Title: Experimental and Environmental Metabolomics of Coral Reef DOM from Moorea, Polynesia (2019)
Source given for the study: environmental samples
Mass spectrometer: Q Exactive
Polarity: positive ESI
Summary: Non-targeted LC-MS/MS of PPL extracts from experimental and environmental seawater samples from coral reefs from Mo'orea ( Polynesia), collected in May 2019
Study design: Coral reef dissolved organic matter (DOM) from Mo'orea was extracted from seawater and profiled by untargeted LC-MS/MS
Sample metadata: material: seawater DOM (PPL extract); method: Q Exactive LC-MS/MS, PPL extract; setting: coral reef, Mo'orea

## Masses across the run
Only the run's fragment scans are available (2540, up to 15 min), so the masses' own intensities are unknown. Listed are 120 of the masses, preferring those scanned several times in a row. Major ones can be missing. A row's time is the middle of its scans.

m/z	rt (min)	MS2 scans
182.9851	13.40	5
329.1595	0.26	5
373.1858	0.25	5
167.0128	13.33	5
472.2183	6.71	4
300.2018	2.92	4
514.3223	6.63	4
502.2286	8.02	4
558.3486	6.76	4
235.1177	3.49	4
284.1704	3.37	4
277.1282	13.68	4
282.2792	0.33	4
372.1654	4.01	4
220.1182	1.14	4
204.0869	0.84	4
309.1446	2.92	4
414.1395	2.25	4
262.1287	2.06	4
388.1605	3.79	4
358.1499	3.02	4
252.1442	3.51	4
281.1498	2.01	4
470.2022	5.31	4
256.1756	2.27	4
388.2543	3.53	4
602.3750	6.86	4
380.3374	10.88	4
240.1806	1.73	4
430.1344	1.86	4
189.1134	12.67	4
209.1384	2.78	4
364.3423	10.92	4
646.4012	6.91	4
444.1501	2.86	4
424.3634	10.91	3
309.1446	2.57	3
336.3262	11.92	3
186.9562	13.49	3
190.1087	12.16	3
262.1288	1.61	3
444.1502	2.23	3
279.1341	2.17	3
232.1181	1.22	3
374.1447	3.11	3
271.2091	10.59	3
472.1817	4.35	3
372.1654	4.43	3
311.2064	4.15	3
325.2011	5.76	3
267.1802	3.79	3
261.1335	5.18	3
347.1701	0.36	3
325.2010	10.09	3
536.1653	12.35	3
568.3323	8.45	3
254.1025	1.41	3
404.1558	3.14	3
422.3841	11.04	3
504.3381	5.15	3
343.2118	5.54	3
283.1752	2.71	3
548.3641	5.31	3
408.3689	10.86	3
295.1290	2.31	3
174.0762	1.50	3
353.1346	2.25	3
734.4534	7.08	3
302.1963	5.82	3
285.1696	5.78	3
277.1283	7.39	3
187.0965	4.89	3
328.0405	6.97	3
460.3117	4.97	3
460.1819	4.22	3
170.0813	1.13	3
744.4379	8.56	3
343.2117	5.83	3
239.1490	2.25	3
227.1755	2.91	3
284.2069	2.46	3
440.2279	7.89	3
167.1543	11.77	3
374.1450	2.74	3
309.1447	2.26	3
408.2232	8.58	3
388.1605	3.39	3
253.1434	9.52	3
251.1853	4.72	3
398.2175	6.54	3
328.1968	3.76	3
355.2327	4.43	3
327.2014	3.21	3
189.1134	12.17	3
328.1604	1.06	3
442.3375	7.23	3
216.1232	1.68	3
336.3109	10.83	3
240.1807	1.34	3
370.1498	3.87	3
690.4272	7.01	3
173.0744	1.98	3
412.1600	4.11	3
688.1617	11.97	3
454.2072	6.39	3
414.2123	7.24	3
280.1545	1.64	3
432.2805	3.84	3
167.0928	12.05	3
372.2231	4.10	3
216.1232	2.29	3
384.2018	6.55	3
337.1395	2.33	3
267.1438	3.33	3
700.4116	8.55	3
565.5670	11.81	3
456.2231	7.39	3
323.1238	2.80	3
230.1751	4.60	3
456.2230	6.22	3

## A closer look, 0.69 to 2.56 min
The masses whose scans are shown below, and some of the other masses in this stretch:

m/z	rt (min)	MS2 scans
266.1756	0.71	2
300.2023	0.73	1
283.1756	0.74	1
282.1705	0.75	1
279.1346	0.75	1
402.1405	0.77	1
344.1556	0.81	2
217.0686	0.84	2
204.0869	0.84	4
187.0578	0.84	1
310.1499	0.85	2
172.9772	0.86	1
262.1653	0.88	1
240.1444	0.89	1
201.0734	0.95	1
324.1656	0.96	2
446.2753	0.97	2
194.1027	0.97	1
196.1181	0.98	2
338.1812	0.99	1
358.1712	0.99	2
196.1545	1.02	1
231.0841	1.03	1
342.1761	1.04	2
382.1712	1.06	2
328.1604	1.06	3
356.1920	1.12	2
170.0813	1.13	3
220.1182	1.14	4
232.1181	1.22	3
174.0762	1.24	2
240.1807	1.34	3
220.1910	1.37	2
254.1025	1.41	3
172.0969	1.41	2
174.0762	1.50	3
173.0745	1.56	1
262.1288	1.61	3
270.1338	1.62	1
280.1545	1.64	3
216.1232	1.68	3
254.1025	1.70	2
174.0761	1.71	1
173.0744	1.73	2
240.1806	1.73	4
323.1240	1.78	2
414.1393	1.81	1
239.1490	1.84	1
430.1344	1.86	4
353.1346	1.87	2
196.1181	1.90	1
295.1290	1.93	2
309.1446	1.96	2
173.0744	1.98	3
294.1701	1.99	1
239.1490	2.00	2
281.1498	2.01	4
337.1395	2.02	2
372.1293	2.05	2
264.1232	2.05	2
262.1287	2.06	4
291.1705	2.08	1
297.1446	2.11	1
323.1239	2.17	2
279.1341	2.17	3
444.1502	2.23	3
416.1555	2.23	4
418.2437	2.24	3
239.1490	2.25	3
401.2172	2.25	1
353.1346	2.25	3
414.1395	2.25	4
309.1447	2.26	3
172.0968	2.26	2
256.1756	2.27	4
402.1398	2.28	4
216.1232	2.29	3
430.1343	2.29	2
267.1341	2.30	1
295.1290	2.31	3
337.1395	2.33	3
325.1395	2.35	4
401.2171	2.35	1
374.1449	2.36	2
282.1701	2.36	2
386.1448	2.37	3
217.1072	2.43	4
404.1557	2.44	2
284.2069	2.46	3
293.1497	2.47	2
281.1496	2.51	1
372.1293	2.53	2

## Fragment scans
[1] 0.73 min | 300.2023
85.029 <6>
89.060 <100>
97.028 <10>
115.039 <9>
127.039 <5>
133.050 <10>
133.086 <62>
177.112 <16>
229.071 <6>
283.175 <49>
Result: Hexaethylene glycol, OCCOCCOCCOCCOCCOCCO; C12H26O7, [M+NH4]+. No standard was run. Class: Organooxygen compounds.
Possible structures for C12H26O7 [M+NH4]+ (probability):
Hexaethylene glycol, OCCOCCOCCOCCOCCOCCO 92%
not listed 8%
Peaks:
283.175 C12H27O7+ loss of NH3
133.086 C6H13O3+
133.050 C5H9O4+
127.039 C6H7O3+
115.039 C5H7O3+
97.028 C5H5O2+
89.060 C4H9O2+
85.029 C4H5O2+

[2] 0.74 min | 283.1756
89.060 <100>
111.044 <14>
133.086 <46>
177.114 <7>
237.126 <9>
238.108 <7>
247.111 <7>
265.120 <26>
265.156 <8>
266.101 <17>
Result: Appears at about the same time as scan 1, and the two masses fit one molecule, C12H26O7, as [M+NH4]+ there and [M+H]+ here. Without that clue: By mass alone: 133.086 C6H13O3+, 89.060 C4H9O2+. Possible markers: 133.086 (polyethylene glycol unit), 89.060 (polyethylene glycol unit). Ranked ion formulas (unconfirmed): C12H27O7+ 0.24. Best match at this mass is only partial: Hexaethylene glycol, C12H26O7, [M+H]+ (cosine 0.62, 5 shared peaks).

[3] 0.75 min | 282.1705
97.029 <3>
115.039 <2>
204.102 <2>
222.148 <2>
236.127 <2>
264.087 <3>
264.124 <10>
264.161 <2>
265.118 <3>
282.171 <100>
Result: Composition C15H24NO4+; not identified further. This scan alone may not settle the call.

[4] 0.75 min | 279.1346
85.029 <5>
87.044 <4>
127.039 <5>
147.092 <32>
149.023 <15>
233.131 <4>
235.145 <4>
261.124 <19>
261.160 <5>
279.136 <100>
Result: Likely formula C14H18N2O4 ([M+H]+, ion C14H19N2O4+).
Peaks:
279.136 precursor
261.124 C14H17N2O3+ loss of H2O
235.145 C13H19N2O2+ loss of CO2
149.023 C8H5O3+
147.092 C9H11N2+
127.039 C6H7O3+
87.044 C4H7O2+
85.029 C4H5O2+

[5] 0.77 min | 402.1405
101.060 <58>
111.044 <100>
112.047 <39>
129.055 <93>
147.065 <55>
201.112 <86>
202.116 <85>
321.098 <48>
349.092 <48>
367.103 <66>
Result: Likely formula C17H20O10 ([M+NH4]+, ion C17H24NO10+).
Peaks:
367.103 C17H19O9+ loss of H2O + NH3
349.092 C17H17O8+ loss of 2 H2O + NH3
321.098 C16H17O7+
201.112 C10H17O4+
147.065 C6H11O4+
129.055 C6H9O3+
111.044 C6H7O2+
101.060 C5H9O2+

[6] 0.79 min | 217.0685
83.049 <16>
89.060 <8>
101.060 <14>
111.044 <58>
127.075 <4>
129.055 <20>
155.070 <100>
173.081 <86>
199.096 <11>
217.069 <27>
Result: Composition C7H14NaO6+; not identified further. This scan alone may not settle the call.

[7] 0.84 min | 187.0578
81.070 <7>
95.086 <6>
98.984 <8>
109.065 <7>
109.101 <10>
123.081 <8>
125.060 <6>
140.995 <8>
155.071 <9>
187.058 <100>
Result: Likely formula C6H12O5 ([M+Na]+, ion C6H12NaO5+).

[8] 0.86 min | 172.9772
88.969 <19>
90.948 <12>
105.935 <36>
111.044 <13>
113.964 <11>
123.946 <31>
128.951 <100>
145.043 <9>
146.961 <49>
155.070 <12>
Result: Likely inorganic or metal-containing ion.

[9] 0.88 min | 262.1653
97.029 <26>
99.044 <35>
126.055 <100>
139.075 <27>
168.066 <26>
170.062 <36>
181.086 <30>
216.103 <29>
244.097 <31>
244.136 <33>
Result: Likely formula C12H23NO5 ([M+H]+, ion C12H24NO5+). This scan alone may not settle the call.
Peaks:
181.086 C10H13O3+
139.075 C8H11O2+
126.055 C6H8NO2+
99.044 C5H7O2+
97.029 C5H5O2+

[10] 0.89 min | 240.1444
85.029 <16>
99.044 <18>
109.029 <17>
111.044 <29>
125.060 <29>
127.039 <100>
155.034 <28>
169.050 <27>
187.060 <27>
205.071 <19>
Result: Tentative composition C9H22NO6+. This spectrum alone may not be enough to confirm it.
Peaks:
127.039 C6H7O3+
125.060 C7H9O2+
111.044 C6H7O2+
109.029 C6H5O2+
99.044 C5H7O2+
85.029 C4H5O2+

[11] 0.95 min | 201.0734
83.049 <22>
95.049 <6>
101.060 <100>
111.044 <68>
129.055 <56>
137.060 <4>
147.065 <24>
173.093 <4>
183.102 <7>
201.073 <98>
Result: Likely formula C7H14O5 ([M+Na]+, ion C7H14NaO5+). This scan alone may not settle the call.
Peaks:
201.073 precursor
147.065 C6H11O4+ loss of CH3NaO
129.055 C6H9O3+
111.044 C6H7O2+
101.060 C5H9O2+
95.049 C6H7O+
83.049 C5H7O+

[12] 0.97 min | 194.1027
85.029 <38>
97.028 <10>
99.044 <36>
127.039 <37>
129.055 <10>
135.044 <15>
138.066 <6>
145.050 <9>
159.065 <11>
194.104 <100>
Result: Neutral losses: H2O + NH3 to 159.065. By mass alone: 138.066 C6H8N3O+. No formula scored well. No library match.

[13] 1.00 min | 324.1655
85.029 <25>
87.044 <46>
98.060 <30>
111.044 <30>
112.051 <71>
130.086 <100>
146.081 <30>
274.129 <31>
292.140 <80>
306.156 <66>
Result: Likely formula C13H25NO8 ([M+H]+, ion C13H26NO8+). This scan alone may not settle the call.
Peaks:
306.156 C13H24NO7+ loss of H2O
292.140 C12H22NO7+ loss of CH4O
274.129 C12H20NO6+
146.081 C6H12NO3+
130.086 C6H12NO2+
111.044 C6H7O2+
98.060 C5H8NO+
87.044 C4H7O2+
85.029 C4H5O2+

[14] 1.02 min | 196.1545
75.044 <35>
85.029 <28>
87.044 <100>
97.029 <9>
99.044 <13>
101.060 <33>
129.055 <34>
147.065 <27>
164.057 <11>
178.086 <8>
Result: Likely formula C8H18O4 ([M+NH4]+, ion C8H22NO4+).
Peaks:
101.060 C5H9O2+
99.044 C5H7O2+
87.044 C4H7O2+
85.029 C4H5O2+
75.044 C3H7O2+

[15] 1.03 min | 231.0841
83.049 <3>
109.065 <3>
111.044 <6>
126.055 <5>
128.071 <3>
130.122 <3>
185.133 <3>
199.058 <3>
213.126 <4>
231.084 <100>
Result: Likely formula C8H16O6 ([M+Na]+, ion C8H16NaO6+).
Peaks:
231.084 precursor
199.058 C7H12NaO5+ loss of CH4O
111.044 C6H7O2+
109.065 C7H9O+
83.049 C5H7O+

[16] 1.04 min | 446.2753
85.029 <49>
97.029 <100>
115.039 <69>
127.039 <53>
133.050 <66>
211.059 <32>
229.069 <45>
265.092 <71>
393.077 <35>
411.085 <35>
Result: Tentative composition C22H40NO8+.
Peaks:
265.092 C10H17O8+
133.050 C5H9O4+
127.039 C6H7O3+
115.039 C5H7O3+
97.029 C5H5O2+
85.029 C4H5O2+

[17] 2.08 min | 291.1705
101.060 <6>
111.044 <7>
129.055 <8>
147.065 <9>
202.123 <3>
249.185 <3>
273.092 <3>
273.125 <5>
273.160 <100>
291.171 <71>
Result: Composition C16H23N2O3+; not identified further.
Possible structures for C16H22N2O3 [M+H]+ (probability):
Procaterol, CCC(NC(C)C)C(O)c1ccc(O)c2nc(O)ccc12 24%
not listed 76%
Peaks:
291.171 precursor
273.160 C16H21N2O2+ loss of H2O
129.055 C6H9O3+
111.044 C6H7O2+
101.060 C5H9O2+

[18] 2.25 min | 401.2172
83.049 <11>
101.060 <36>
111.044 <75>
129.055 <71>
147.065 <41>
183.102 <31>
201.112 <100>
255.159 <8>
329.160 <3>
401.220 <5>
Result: Composition C20H33O8+; not identified further. Class: Carboxylic acids and derivatives.
Peaks:
401.220 precursor
255.159 C14H23O4+
201.112 C10H17O4+
183.102 C10H15O3+
147.065 C6H11O4+
129.055 C6H9O3+
111.044 C6H7O2+
101.060 C5H9O2+
83.049 C5H7O+

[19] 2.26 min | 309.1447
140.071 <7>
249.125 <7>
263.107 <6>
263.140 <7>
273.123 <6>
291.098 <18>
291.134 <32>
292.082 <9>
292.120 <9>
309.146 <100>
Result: Composition C15H21N2O5+; not identified further.
Peaks:
309.146 precursor
291.134 C15H19N2O4+ loss of H2O
273.123 C15H17N2O3+ loss of 2 H2O
263.140 C14H19N2O3+ loss of CH2O2
140.071 C7H10NO2+

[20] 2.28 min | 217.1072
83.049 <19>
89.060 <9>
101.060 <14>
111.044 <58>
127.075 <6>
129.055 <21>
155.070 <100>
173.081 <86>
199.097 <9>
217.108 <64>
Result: Composition C10H17O5+; not identified further.
Peaks:
217.108 precursor
199.097 C10H15O4+ loss of H2O
173.081 C8H13O4+ loss of C2H4O
155.070 C8H11O3+ loss of C2H6O2
129.055 C6H9O3+ loss of C4H8O2
127.075 C7H11O2+ loss of C3H6O3
111.044 C6H7O2+
101.060 C5H9O2+
89.060 C4H9O2+
83.049 C5H7O+

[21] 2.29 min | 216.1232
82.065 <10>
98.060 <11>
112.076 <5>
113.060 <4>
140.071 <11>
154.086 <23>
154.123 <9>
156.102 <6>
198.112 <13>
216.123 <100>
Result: Likely formula C10H17NO4 ([M+H]+, ion C10H18NO4+).
Peaks:
216.123 precursor
198.112 C10H16NO3+ loss of H2O
156.102 C8H14NO2+ loss of C2H4O2
154.123 C9H16NO+ loss of CH2O3
154.086 C8H12NO2+ loss of C2H6O2
140.071 C7H10NO2+ loss of C3H8O2
113.060 C6H9O2+
112.076 C6H10NO+
98.060 C5H8NO+
82.065 C5H8N+

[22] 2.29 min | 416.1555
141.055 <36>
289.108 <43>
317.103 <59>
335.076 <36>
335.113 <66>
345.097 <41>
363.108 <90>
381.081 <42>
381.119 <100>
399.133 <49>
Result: Likely formula C18H22O10 ([M+NH4]+, ion C18H26NO10+).
Peaks:
381.119 C18H21O9+ loss of H2O + NH3
363.108 C18H19O8+ loss of 2 H2O + NH3
345.097 C18H17O7+
335.113 C17H19O7+
335.076 C16H15O8+
317.103 C17H17O6+
289.108 C16H17O5+
141.055 C7H9O3+

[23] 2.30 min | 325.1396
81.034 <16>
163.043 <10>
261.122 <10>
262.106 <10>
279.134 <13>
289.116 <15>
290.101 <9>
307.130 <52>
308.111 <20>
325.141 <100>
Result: Composition C15H21N2O6+; not identified further.
Peaks:
325.141 precursor
307.130 C15H19N2O5+ loss of H2O
279.134 C14H19N2O4+ loss of CH2O2
81.034 C5H5O+

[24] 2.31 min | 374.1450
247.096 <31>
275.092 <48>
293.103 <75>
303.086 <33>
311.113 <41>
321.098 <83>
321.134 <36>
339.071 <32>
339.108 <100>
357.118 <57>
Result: Likely formula C16H20O9 ([M+NH4]+, ion C16H24NO9+).
Peaks:
357.118 C16H21O9+ loss of NH3
339.108 C16H19O8+ loss of H2O + NH3
321.098 C16H17O7+ loss of 2 H2O + NH3
311.113 C15H19O7+ loss of CH5NO2
303.086 C16H15O6+
293.103 C15H17O6+
275.092 C15H15O5+
247.096 C14H15O4+

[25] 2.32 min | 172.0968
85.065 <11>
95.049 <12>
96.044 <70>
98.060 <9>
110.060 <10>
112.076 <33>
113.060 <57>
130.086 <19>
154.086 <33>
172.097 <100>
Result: Composition C8H14NO3+; not identified further.
Peaks:
172.097 precursor
154.086 C8H12NO2+ loss of H2O
130.086 C6H12NO2+ loss of C2H2O
113.060 C6H9O2+ loss of C2H5NO
112.076 C6H10NO+ loss of C2H4O2
110.060 C6H8NO+ loss of C2H6O2
98.060 C5H8NO+ loss of C3H6O2
96.044 C5H6NO+ loss of C3H8O2
95.049 C6H7O+ loss of C2H7NO2
85.065 C5H9O+ loss of C3H5NO2

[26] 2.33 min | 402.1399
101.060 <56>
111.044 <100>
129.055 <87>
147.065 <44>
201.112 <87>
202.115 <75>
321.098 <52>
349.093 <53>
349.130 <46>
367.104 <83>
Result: Likely formula C17H20O10 ([M+NH4]+, ion C17H24NO10+).
Peaks:
349.093 C17H17O8+ loss of 2 H2O + NH3
201.112 C10H17O4+
147.065 C6H11O4+
129.055 C6H9O3+
111.044 C6H7O2+
101.060 C5H9O2+

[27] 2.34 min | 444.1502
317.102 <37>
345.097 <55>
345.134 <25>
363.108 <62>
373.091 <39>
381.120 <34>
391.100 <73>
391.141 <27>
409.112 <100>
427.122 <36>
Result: Likely formula C19H22O11 ([M+NH4]+, ion C19H26NO11+).
Peaks:
409.112 C19H21O10+ loss of H2O + NH3
373.091 C19H17O8+
363.108 C18H19O8+
345.097 C18H17O7+
317.102 C17H17O6+

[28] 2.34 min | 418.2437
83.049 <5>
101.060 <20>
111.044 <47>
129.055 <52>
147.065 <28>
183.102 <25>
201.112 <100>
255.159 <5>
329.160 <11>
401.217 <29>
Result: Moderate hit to (AA-BD)2 cylic, C1CCCOC(=O)CCCCC(=O)OCCCCOC(=O)CCCCC(=O)O1; C20H32O8 as [M+NH4]+. The formula is firmer than the structure.
Peaks:
401.217 C20H33O8+ loss of NH3
255.159 C14H23O4+
201.112 C10H17O4+
183.102 C10H15O3+
147.065 C6H11O4+
129.055 C6H9O3+
111.044 C6H7O2+
101.060 C5H9O2+
83.049 C5H7O+

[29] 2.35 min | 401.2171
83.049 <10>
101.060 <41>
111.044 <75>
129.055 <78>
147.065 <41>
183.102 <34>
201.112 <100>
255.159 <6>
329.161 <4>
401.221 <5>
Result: Composition C20H33O8+; not identified further. Class: Carboxylic acids and derivatives.
Peaks:
401.221 precursor
255.159 C14H23O4+
201.112 C10H17O4+
183.102 C10H15O3+
147.065 C6H11O4+
129.055 C6H9O3+
111.044 C6H7O2+
101.060 C5H9O2+
83.049 C5H7O+

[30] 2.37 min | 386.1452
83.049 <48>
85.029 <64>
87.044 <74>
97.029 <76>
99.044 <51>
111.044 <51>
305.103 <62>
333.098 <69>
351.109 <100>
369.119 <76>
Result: Composition C17H24NO9+; not identified further.
Peaks:
369.119 C17H21O9+ loss of NH3
351.109 C17H19O8+ loss of H2O + NH3
333.098 C17H17O7+ loss of 2 H2O + NH3
305.103 C16H17O6+
111.044 C6H7O2+
99.044 C5H7O2+
97.029 C5H5O2+
87.044 C4H7O2+
85.029 C4H5O2+
83.049 C5H7O+

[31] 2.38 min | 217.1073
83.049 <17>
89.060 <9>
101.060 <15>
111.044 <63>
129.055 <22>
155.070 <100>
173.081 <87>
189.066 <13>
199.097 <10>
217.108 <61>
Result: Composition C10H17O5+; not identified further.
Peaks:
217.108 precursor
199.097 C10H15O4+ loss of H2O
173.081 C8H13O4+ loss of C2H4O
155.070 C8H11O3+ loss of C2H6O2
129.055 C6H9O3+ loss of C4H8O2
111.044 C6H7O2+
101.060 C5H9O2+
89.060 C4H9O2+
83.049 C5H7O+

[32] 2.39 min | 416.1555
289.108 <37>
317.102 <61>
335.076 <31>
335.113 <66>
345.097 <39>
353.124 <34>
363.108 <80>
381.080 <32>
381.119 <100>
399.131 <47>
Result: Likely formula C18H22O10 ([M+NH4]+, ion C18H26NO10+).
Peaks:
381.119 C18H21O9+ loss of H2O + NH3
363.108 C18H19O8+ loss of 2 H2O + NH3
353.124 C17H21O8+ loss of CH5NO2
345.097 C18H17O7+
335.113 C17H19O7+
335.076 C16H15O8+
317.102 C17H17O6+
289.108 C16H17O5+

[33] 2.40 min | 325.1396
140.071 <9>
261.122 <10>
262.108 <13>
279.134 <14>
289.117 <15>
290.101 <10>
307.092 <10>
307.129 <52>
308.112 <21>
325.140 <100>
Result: Composition C15H21N2O6+; not identified further.
Peaks:
325.140 precursor
308.112 C15H18NO6+ loss of NH3
307.129 C15H19N2O5+ loss of H2O
279.134 C14H19N2O4+ loss of CH2O2
262.108 C14H16NO4+ loss of CH5NO2
140.071 C7H10NO2+

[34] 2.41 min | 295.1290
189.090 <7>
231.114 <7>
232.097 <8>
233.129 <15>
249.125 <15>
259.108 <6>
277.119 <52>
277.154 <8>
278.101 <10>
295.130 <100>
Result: Composition C14H19N2O5+; not identified further.
Peaks:
295.130 precursor
277.119 C14H17N2O4+ loss of H2O
259.108 C14H15N2O3+ loss of 2 H2O
233.129 C13H17N2O2+ loss of CH2O3
232.097 C13H14NO3+ loss of CH5NO2
231.114 C13H15N2O2+ loss of CH2O2 + H2O
189.090 C12H13O2+

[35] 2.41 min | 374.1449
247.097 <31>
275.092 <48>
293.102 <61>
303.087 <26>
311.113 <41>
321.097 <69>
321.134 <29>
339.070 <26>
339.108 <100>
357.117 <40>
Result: Likely formula C16H20O9 ([M+NH4]+, ion C16H24NO9+).
Peaks:
339.108 C16H19O8+ loss of H2O + NH3
321.097 C16H17O7+ loss of 2 H2O + NH3
311.113 C15H19O7+ loss of CH5NO2
303.087 C16H15O6+
293.102 C15H17O6+
275.092 C15H15O5+
247.097 C14H15O4+

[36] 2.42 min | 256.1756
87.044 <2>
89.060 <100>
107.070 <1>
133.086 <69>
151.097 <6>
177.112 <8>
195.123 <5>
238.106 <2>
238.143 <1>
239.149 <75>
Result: pentaethylene glycol, OCCOCCOCCOCCOCCO; C10H22O6, [M+NH4]+. No standard was run. Class: Organooxygen compounds.
Possible structures for C10H22O6 [M+NH4]+ (probability):
pentaethylene glycol, OCCOCCOCCOCCOCCO 91%
not listed 9%
Peaks:
239.149 C10H23O6+ loss of NH3
195.123 C8H19O5+ loss of C2H7NO
177.112 C8H17O4+
151.097 C6H15O4+
133.086 C6H13O3+
89.060 C4H9O2+

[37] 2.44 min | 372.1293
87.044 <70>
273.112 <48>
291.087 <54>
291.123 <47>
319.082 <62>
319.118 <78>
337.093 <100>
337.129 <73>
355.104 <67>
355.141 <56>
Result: Composition C16H22NO9+; not identified further.
Peaks:
337.093 C16H17O8+ loss of H2O + NH3
319.082 C16H15O7+ loss of 2 H2O + NH3
291.087 C15H15O6+
87.044 C4H7O2+

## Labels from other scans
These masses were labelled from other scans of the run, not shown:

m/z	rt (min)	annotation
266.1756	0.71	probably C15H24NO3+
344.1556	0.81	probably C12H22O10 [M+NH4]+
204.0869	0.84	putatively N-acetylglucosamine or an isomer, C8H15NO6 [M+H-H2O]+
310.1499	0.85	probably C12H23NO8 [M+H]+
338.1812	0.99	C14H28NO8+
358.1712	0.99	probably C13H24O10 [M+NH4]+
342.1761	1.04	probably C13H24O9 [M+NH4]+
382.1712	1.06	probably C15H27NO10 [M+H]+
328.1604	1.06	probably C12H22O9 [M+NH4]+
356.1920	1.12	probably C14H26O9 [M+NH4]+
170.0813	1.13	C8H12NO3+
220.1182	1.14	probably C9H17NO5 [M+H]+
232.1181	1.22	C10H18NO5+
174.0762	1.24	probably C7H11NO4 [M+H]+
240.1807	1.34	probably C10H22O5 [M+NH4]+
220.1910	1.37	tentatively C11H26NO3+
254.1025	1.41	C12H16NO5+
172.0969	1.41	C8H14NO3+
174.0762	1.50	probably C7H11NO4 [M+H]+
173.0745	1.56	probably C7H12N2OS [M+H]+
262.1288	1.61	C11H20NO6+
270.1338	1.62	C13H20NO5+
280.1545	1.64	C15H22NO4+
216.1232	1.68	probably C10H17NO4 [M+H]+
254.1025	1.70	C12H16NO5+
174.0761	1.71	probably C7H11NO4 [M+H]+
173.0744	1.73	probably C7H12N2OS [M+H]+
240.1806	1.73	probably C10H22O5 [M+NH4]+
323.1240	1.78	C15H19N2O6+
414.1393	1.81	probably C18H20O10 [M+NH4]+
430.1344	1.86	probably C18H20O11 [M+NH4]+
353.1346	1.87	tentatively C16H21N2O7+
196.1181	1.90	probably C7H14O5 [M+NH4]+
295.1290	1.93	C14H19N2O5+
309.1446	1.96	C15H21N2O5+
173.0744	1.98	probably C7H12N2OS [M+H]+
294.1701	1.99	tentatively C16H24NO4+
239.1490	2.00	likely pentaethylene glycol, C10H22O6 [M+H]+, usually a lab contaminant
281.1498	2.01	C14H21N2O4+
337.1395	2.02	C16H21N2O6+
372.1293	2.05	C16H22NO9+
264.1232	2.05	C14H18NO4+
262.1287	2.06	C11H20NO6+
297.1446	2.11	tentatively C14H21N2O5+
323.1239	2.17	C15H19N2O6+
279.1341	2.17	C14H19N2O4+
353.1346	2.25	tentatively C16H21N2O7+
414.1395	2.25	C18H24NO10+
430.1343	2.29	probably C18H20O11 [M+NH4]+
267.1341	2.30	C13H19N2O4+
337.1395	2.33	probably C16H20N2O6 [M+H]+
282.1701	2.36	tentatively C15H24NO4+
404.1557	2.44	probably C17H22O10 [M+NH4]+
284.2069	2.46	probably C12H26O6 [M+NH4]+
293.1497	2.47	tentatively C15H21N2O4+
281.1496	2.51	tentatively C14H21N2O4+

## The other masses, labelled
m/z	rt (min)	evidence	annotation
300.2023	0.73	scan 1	Hexaethylene glycol, C12H26O7 [M+NH4]+, usually a lab contaminant
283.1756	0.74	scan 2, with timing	probably [M+H]+ of the molecule that gives 300.2023 (Hexaethylene glycol), usually a lab contaminant
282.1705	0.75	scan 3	probably C15H24NO4+
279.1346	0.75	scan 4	probably C14H18N2O4 [M+H]+
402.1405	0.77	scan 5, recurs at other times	probably C17H20O10 [M+NH4]+ (perhaps background, or a peak's tail)
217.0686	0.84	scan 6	probably C7H14NaO6+
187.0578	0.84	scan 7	probably C6H12O5 [M+Na]+
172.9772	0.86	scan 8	probably an inorganic or metal-containing ion
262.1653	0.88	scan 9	probably C12H23NO5 [M+H]+
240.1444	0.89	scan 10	tentatively C9H22NO6+
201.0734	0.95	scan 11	probably C7H14O5 [M+Na]+
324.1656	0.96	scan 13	probably C13H25NO8 [M+H]+
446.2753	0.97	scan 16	tentatively C22H40NO8+
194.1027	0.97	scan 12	not assigned
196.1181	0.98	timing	probably [M+NH4]+ of the molecule that gives 201.0734 (C7H14O5)
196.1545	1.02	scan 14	probably C8H18O4 [M+NH4]+
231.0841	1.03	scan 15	probably C8H16O6 [M+Na]+
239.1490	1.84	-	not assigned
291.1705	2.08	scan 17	C16H23N2O3+
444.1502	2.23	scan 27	probably C19H22O11 [M+NH4]+
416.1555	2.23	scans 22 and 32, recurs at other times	probably C18H22O10 [M+NH4]+ (perhaps background, or a peak's tail)
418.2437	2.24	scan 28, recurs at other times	tentatively (AA-BD)2 cylic or an isomer, C20H32O8 [M+NH4]+, usually a lab contaminant (perhaps background, or a peak's tail)
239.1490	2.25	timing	probably [M+H]+ of the molecule that gives 256.1756 (pentaethylene glycol), usually a lab contaminant
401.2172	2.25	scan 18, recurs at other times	C20H33O8+ (perhaps background, or a peak's tail)
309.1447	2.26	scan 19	C15H21N2O5+
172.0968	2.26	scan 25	C8H14NO3+
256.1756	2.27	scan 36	pentaethylene glycol, C10H22O6 [M+NH4]+, usually a lab contaminant
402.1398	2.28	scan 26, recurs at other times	probably C17H20O10 [M+NH4]+ (perhaps background, or a peak's tail)
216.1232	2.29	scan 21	probably C10H17NO4 [M+H]+
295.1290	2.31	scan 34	C14H19N2O5+
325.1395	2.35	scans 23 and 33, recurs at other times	C15H21N2O6+ (perhaps background, or a peak's tail)
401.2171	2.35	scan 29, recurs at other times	C20H33O8+ (perhaps background, or a peak's tail)
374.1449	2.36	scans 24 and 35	probably C16H20O9 [M+NH4]+
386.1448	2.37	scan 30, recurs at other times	C17H24NO9+ (perhaps background, or a peak's tail)
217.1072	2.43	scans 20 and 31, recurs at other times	C10H17O5+ (perhaps background, or a peak's tail)
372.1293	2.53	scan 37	C16H22NO9+

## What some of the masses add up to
- At 0.73 min, 2 masses probably come from one molecule, Hexaethylene glycol (C12H26O7), usually a lab contaminant: 300.2023 [M+NH4]+ and 283.1756 [M+H]+.
- At 0.95 min, 2 masses probably come from one molecule, C7H14O5: 201.0734 [M+Na]+ and 196.1181 [M+NH4]+.
- At 2.27 min, 2 masses probably come from one molecule, pentaethylene glycol (C10H22O6), usually a lab contaminant: 256.1756 [M+NH4]+ and 239.1490 [M+H]+.